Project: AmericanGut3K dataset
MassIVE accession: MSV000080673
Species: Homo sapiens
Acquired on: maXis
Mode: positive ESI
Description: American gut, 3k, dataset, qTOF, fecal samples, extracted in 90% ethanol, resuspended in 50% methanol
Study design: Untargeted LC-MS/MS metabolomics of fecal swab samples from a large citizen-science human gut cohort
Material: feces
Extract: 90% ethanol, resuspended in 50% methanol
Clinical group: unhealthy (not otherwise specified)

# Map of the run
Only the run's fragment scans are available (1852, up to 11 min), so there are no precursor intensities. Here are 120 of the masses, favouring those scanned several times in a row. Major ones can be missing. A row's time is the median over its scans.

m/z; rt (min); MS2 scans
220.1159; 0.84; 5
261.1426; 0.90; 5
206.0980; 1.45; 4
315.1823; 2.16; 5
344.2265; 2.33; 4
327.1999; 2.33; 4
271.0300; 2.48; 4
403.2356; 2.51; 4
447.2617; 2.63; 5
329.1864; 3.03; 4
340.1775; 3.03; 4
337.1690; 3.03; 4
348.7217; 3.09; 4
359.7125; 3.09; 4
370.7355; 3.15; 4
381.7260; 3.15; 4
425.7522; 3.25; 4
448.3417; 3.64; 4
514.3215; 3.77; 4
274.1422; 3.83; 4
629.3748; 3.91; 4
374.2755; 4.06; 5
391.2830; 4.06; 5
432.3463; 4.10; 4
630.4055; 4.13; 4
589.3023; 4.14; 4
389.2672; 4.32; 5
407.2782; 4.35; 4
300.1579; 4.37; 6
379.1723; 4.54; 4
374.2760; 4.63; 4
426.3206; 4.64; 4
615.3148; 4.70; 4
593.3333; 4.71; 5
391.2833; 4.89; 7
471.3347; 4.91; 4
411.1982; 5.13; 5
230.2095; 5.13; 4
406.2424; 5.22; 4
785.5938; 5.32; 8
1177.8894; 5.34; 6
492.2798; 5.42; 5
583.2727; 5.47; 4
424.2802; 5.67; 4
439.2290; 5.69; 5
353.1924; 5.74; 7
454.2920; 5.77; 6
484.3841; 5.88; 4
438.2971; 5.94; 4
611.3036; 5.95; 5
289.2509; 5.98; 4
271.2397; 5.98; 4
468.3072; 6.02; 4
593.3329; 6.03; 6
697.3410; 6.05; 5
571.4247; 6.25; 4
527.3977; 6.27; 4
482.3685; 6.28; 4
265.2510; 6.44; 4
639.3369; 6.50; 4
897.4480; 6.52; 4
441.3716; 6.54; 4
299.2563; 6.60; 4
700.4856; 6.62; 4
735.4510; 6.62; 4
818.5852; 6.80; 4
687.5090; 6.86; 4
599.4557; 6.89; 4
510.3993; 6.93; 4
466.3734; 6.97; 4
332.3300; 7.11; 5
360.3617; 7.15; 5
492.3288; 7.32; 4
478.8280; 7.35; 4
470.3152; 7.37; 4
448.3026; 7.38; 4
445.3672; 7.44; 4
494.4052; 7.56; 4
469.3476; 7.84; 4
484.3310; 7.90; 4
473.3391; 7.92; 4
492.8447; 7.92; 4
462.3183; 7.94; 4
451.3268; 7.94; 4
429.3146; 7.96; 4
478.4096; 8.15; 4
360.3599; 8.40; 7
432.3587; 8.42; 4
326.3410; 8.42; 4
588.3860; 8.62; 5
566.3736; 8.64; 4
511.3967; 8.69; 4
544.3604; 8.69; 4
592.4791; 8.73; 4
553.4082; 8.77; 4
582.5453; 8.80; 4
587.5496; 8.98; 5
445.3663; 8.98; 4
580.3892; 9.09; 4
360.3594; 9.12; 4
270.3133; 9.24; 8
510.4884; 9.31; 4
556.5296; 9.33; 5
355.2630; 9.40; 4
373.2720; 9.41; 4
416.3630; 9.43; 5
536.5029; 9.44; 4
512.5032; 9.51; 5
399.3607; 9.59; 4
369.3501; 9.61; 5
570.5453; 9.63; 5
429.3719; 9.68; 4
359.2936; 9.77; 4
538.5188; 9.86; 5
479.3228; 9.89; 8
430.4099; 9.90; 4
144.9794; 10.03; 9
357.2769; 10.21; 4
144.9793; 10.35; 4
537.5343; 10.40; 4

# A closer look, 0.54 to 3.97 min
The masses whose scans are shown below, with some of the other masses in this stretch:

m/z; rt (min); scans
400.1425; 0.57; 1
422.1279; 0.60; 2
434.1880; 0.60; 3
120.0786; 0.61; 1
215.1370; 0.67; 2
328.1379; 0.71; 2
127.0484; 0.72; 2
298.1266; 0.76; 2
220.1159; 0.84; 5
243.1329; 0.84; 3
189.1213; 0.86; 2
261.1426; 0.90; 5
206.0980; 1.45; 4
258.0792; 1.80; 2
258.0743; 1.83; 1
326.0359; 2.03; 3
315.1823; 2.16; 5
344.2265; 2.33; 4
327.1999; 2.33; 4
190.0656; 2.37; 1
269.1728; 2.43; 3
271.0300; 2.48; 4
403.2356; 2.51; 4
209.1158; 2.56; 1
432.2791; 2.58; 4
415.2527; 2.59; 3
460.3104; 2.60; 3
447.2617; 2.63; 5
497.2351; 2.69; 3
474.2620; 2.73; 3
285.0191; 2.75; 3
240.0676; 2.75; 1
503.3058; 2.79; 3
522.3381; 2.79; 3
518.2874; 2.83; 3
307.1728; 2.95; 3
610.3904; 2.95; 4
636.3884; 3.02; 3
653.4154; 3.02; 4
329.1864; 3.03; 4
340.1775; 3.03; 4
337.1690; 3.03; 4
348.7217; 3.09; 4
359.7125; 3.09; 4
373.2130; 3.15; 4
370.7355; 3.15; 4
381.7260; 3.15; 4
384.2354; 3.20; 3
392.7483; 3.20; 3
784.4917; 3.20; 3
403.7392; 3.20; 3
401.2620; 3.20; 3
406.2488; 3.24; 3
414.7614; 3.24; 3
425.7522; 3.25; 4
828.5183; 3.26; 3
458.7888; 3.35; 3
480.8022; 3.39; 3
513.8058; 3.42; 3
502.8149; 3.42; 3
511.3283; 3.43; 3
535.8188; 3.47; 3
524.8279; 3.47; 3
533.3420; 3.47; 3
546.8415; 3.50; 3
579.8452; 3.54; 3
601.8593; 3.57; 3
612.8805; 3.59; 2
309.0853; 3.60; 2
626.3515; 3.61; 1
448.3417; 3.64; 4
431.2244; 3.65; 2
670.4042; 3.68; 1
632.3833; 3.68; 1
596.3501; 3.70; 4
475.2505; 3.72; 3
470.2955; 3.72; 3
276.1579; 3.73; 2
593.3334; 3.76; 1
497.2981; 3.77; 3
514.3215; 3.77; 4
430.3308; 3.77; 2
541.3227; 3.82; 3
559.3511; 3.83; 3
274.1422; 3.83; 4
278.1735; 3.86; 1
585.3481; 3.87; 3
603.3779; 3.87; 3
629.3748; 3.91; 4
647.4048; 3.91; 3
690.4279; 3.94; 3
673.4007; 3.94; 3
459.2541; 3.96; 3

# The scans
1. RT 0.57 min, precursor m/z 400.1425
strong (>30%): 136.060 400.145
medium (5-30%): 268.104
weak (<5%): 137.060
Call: Candidate ion formulas, none certain: C14H26NO12+, score 0.15. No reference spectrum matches.

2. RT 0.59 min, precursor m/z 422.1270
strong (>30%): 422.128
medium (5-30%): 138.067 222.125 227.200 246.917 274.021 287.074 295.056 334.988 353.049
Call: Best ion formula, uncertain: C15H21N5NaO8+. Another ion of the same compound would help confirm this.

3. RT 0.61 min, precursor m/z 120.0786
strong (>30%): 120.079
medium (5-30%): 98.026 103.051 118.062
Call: C6H11NNa+; most likely C6H11N as [M+Na]+. No structure assigned.

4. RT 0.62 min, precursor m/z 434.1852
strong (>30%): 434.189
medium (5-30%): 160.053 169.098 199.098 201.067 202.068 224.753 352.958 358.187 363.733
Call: No confident formula. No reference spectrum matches.

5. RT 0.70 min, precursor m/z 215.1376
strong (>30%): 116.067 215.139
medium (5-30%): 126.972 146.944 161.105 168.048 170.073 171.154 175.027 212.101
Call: Composition C10H19N2O3+; not identified further. This scan alone may not settle the call.

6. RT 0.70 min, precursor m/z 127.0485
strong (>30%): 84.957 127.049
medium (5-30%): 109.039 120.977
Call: Reads as inorganic or metal-containing ion. This scan alone may not settle the call.

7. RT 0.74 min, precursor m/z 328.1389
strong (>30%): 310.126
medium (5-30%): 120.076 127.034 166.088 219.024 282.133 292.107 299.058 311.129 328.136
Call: Best ion formula, uncertain: C15H22NO7+.

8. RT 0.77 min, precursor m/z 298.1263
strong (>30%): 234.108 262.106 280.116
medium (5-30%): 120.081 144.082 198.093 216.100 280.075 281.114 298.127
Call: Composition C14H20NO6+; not identified further. This scan alone may not settle the call.
Annotated peaks: m/z 298.127 C14H20NO6+ precursor; m/z 280.116 C14H18NO5+; m/z 262.106 C14H16NO4+; m/z 216.100 C13H14NO2+; m/z 120.081 C8H10N+

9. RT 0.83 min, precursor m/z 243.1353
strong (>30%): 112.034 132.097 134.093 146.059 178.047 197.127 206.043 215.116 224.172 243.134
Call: Best ion formula, uncertain: C11H19N2O4+. This scan alone may not settle the call.

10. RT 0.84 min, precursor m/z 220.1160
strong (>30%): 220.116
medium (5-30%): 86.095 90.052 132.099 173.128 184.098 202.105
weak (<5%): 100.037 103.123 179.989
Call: Mass differences fit H2O to 202.105. No confident formula. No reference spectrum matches.

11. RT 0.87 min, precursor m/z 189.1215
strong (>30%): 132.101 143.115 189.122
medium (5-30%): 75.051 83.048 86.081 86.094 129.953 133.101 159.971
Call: Mass differences fit CH2O2 to 143.115. No confident formula. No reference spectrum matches.

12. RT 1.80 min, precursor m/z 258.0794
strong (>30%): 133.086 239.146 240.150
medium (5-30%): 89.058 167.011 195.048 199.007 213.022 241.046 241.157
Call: Mass differences fit C2H7N to 213.022. Low-mass fragments fit 133.086 C6H13O3+. Often a marker: 133.086 (polyethylene glycol unit); isomers are possible. No confident formula. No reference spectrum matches.

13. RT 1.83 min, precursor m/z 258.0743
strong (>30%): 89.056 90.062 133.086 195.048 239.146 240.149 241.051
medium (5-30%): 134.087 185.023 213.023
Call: Best ion formula, uncertain: C12H13NNaO4+. Another ion of the same compound would help confirm this. Some main peaks are unassigned, so the spectrum may be mixed.

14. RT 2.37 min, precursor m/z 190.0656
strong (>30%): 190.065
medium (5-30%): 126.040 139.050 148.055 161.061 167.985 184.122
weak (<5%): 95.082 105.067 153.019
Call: Mass differences fit C2H2O to 148.055. No confident formula. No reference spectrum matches.

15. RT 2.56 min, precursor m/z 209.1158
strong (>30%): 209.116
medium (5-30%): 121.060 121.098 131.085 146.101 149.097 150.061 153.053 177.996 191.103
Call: Mass differences fit C4H8 to 153.053. Low-mass fragments fit 131.085 C10H11+. No confident formula. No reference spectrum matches.

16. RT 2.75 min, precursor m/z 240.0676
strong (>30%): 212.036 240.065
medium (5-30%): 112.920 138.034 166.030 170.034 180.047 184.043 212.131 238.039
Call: Mass differences fit C2H4 to 212.036, C2H4O2 to 180.047. Candidate ion formulas, none certain: C11H14NO3S+, score 0.09. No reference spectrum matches.

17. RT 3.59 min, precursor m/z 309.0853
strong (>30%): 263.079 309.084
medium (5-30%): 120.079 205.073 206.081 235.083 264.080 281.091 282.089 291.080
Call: Mass differences fit CO to 281.091, CH2O2 to 263.079, C2H2O3 to 235.083. Candidate ion formulas, none certain: C17H13N2O4+, score 0.30; C11H18ClN2O6+, score 0.14. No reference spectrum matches.

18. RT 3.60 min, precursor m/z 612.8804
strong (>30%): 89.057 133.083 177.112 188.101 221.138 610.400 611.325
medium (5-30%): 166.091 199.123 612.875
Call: No confident formula. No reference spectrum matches.

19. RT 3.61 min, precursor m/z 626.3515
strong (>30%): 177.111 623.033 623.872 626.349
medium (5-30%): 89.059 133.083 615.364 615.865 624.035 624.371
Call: Best ion formula, uncertain: C30H53NNaO11+. Another ion of the same compound would help confirm this. Some main peaks are unassigned, so the spectrum may be mixed.

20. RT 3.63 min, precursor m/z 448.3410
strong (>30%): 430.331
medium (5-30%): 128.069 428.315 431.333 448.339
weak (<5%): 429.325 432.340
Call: Composition C27H46NO4+; not identified further. This scan alone may not settle the call.
Annotated peaks: m/z 448.339 C27H46NO4+ precursor; m/z 430.331 C27H44NO3+

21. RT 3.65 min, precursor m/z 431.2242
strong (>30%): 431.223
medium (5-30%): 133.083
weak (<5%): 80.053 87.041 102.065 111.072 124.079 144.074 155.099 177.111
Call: Best ion formula, uncertain: C19H36NaO9+. Another ion of the same compound would help confirm this.

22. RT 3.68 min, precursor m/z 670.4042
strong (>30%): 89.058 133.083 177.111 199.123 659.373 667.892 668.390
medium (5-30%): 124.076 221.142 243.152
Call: Best ion formula, uncertain: C31H60NO14+. This scan alone may not settle the call. Some main peaks are unassigned, so the spectrum may be mixed.

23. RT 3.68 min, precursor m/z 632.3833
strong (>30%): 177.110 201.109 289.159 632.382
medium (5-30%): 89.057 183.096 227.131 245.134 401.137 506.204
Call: Composition C28H58NO14+; not identified further. This scan alone may not settle the call.

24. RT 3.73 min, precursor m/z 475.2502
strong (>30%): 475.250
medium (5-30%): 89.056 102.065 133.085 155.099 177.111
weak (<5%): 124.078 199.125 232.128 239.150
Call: Best ion formula, uncertain: C21H40NaO10+. Another ion of the same compound would help confirm this.

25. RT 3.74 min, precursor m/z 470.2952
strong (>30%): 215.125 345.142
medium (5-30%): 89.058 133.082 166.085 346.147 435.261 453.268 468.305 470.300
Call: Composition C21H44NO10+; not identified further. This scan alone may not settle the call. Some main peaks are unassigned, so the spectrum may be mixed.

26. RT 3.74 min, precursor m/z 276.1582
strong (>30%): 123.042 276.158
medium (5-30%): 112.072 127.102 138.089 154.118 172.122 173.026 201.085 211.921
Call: Best ion formula, uncertain: C16H22NO3+.

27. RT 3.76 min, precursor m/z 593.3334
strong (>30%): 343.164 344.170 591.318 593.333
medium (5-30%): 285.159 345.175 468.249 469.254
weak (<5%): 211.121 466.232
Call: C33H45N4O6+; most likely C33H44N4O6 as [M+H]+. No structure assigned.
Annotated peaks: m/z 593.333 C33H45N4O6+ precursor; m/z 468.249 C26H34N3O5+; m/z 466.232 C26H32N3O5+; m/z 343.164 C19H23N2O4+; m/z 285.159 C17H21N2O2+
Possible structures for C33H44N4O6 [M+H]+ (probability): CCC1=C(C)C(=O)NC1CC1=NC(=Cc2[nH]c(CC3NC(=O)C(CC)C3C)c(C)c2CCC(=O)O)C(CCC(=O)O)=C1C (in silico), p=0.12; CCC=C(C)C(Cc1[nH]c(C=C2N=C(CC3NC(=O)C(C)=C3CC)C(C)=C2CCC(=O)O)c(CCC(=O)O)c1C)NC=O, p=0.04; other, p=0.84

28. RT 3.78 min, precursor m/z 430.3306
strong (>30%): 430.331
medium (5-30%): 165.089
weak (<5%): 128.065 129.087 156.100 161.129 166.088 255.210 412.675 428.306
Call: Best ion formula, uncertain: C27H44NO3+.

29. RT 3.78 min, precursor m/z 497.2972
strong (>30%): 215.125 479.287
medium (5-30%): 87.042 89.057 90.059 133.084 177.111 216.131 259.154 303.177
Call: Best ion formula, uncertain: C23H45O11+. This scan alone may not settle the call. Some main peaks are unassigned, so the spectrum may be mixed.

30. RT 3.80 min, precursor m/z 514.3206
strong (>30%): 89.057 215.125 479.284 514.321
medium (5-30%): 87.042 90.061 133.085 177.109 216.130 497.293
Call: Best ion formula, uncertain: C23H48NO11+. This scan alone may not settle the call. Some main peaks are unassigned, so the spectrum may be mixed.

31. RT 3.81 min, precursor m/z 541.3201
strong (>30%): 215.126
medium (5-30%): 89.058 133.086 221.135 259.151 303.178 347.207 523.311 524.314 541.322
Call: Best ion formula, uncertain: C25H49O12+.
Annotated peaks: m/z 541.322 C25H49O12+ precursor; m/z 523.311 C25H47O11+; m/z 347.207 C17H31O7+; m/z 303.178 C15H27O6+; m/z 215.126 C11H19O4+; m/z 133.086 C6H13O3+
Possible structures for C25H48O12 [M+H]+ (probability): O=C(O)CCCCCCCC(=O)OCCOCCOCCOCCOCCOCCOCCOCCO (in silico), p=0.17; other, p=0.83

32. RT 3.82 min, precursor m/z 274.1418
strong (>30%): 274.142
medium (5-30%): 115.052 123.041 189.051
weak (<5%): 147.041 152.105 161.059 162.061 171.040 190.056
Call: Composition C16H20NO3+; not identified further. This scan alone may not settle the call.

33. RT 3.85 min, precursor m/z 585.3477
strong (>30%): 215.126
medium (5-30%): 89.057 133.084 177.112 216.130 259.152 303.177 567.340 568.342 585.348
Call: Best ion formula, uncertain: C27H53O13+. This scan alone may not settle the call.

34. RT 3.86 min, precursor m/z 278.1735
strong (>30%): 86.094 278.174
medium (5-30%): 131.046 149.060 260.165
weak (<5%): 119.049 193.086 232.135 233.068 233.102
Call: Composition C16H24NO3+; not identified further. This scan alone may not settle the call.

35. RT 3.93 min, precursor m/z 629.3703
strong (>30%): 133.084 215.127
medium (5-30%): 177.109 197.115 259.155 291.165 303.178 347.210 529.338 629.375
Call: Best ion formula, uncertain: C29H57O14+. This scan alone may not settle the call.

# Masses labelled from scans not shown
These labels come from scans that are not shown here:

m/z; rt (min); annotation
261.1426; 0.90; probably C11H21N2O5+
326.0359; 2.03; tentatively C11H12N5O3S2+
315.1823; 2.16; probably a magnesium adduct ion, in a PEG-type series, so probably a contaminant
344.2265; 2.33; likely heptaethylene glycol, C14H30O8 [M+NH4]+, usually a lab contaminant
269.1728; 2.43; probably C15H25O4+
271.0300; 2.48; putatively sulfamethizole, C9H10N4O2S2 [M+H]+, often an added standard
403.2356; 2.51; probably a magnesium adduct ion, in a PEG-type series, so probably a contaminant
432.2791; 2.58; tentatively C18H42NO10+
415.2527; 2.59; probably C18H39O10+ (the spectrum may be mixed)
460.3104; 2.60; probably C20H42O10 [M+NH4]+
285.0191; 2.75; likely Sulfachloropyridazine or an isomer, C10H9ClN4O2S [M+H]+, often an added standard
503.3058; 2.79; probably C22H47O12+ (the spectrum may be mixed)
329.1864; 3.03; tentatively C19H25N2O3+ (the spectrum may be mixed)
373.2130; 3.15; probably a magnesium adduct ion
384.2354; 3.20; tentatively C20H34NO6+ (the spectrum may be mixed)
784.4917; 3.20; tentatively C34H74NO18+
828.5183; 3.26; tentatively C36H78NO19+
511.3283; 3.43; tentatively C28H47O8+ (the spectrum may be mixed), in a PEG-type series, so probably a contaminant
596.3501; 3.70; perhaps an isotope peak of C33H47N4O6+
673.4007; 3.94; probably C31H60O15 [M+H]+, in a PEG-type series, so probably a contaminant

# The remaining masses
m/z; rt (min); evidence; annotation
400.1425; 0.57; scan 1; not assigned
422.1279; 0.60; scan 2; tentatively C15H21N5NaO8+
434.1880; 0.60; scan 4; not assigned
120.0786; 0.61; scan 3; probably C6H11N [M+Na]+
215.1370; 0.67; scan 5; probably C10H19N2O3+
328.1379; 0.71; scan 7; tentatively C15H22NO7+
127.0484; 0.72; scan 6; probably an inorganic or metal-containing ion
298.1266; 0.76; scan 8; probably C14H20NO6+
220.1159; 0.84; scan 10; not assigned
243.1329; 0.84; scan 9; tentatively C11H19N2O4+
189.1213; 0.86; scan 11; not assigned
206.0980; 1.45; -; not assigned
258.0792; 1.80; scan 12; not assigned
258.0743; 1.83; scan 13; tentatively C12H13NNaO4+ (the spectrum may be mixed)
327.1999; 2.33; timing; probably [M+H]+ of the molecule that gives 344.2265 (likely heptaethylene glycol), usually a lab contaminant
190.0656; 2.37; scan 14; not assigned
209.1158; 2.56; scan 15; not assigned
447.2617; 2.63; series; probably a PEG-type polymer or detergent, in a series 44.026 Da apart in neutral mass
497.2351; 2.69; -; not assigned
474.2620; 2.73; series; probably a PEG-type polymer or detergent, in a series 44.026 Da apart in neutral mass
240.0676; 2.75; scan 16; not assigned
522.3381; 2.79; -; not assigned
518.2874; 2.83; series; probably a PEG-type polymer or detergent, in a series 44.026 Da apart in neutral mass
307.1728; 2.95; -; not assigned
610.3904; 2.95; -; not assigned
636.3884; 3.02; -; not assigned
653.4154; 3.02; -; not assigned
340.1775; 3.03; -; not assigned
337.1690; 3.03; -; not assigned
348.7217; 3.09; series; probably a PEG-type polymer or detergent, in a series 44.026 Da apart in neutral mass
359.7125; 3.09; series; probably a PEG-type polymer or detergent, in a series 44.026 Da apart in neutral mass
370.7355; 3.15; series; probably a PEG-type polymer or detergent, in a series 44.026 Da apart in neutral mass
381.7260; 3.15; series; probably a PEG-type polymer or detergent, in a series 44.026 Da apart in neutral mass
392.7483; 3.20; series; probably a PEG-type polymer or detergent, in a series 44.026 Da apart in neutral mass
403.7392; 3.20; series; probably a PEG-type polymer or detergent, in a series 44.026 Da apart in neutral mass
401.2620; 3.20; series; probably a PEG-type polymer or detergent, in a series 44.026 Da apart in neutral mass
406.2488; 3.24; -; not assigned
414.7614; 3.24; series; probably a PEG-type polymer or detergent, in a series 44.026 Da apart in neutral mass
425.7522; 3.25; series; probably a PEG-type polymer or detergent, in a series 44.026 Da apart in neutral mass
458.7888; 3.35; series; probably a PEG-type polymer or detergent, in a series 44.026 Da apart in neutral mass
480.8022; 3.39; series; probably a PEG-type polymer or detergent, in a series 44.026 Da apart in neutral mass
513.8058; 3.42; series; probably a PEG-type polymer or detergent, in a series 44.026 Da apart in neutral mass
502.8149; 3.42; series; probably a PEG-type polymer or detergent, in a series 44.026 Da apart in neutral mass
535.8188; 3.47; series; probably a PEG-type polymer or detergent, in a series 44.026 Da apart in neutral mass
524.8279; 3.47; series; probably a PEG-type polymer or detergent, in a series 44.026 Da apart in neutral mass
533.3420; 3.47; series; probably a PEG-type polymer or detergent, in a series 44.026 Da apart in neutral mass
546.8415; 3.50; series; probably a PEG-type polymer or detergent, in a series 44.026 Da apart in neutral mass
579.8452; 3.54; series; probably a PEG-type polymer or detergent, in a series 44.026 Da apart in neutral mass
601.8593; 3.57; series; probably a PEG-type polymer or detergent, in a series 44.026 Da apart in neutral mass
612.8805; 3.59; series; probably a PEG-type polymer or detergent, in a series 44.026 Da apart in neutral mass
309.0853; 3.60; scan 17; not assigned
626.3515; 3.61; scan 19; tentatively C30H53NNaO11+ (the spectrum may be mixed)
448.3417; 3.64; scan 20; probably C27H46NO4+
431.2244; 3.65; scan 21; tentatively C19H36NaO9+
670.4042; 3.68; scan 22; tentatively C31H60NO14+ (the spectrum may be mixed)
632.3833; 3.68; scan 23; probably C28H58NO14+
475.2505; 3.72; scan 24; tentatively C21H40NaO10+
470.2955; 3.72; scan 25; probably C21H44NO10+ (the spectrum may be mixed)
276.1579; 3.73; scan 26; tentatively C16H22NO3+
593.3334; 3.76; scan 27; probably C33H44N4O6 [M+H]+
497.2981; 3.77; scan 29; tentatively C23H45O11+ (the spectrum may be mixed), in a PEG-type series, so probably a contaminant
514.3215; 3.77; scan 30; tentatively C23H48NO11+ (the spectrum may be mixed)
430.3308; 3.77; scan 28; tentatively C27H44NO3+
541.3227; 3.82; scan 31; tentatively C25H49O12+, in a PEG-type series, so probably a contaminant
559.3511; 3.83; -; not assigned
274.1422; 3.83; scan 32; probably C16H20NO3+
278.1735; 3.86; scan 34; probably C16H24NO3+
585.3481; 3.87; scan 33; tentatively C27H53O13+, in a PEG-type series, so probably a contaminant
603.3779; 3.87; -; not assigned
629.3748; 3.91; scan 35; tentatively C29H57O14+, in a PEG-type series, so probably a contaminant
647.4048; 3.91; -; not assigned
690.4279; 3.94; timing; probably [M+NH4]+ of the molecule that gives 673.4007 (C31H60O15), in a PEG-type series, so probably a contaminant
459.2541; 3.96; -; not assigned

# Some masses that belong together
- At 2.33 min, 2 masses probably come from one molecule, likely heptaethylene glycol (C14H30O8), usually a lab contaminant: 344.2265 [M+NH4]+ and 327.1999 [M+H]+.
- At 3.94 min, 2 masses probably come from one molecule, C31H60O15, in a PEG-type series, so probably a contaminant: 673.4007 [M+H]+ and 690.4279 [M+NH4]+.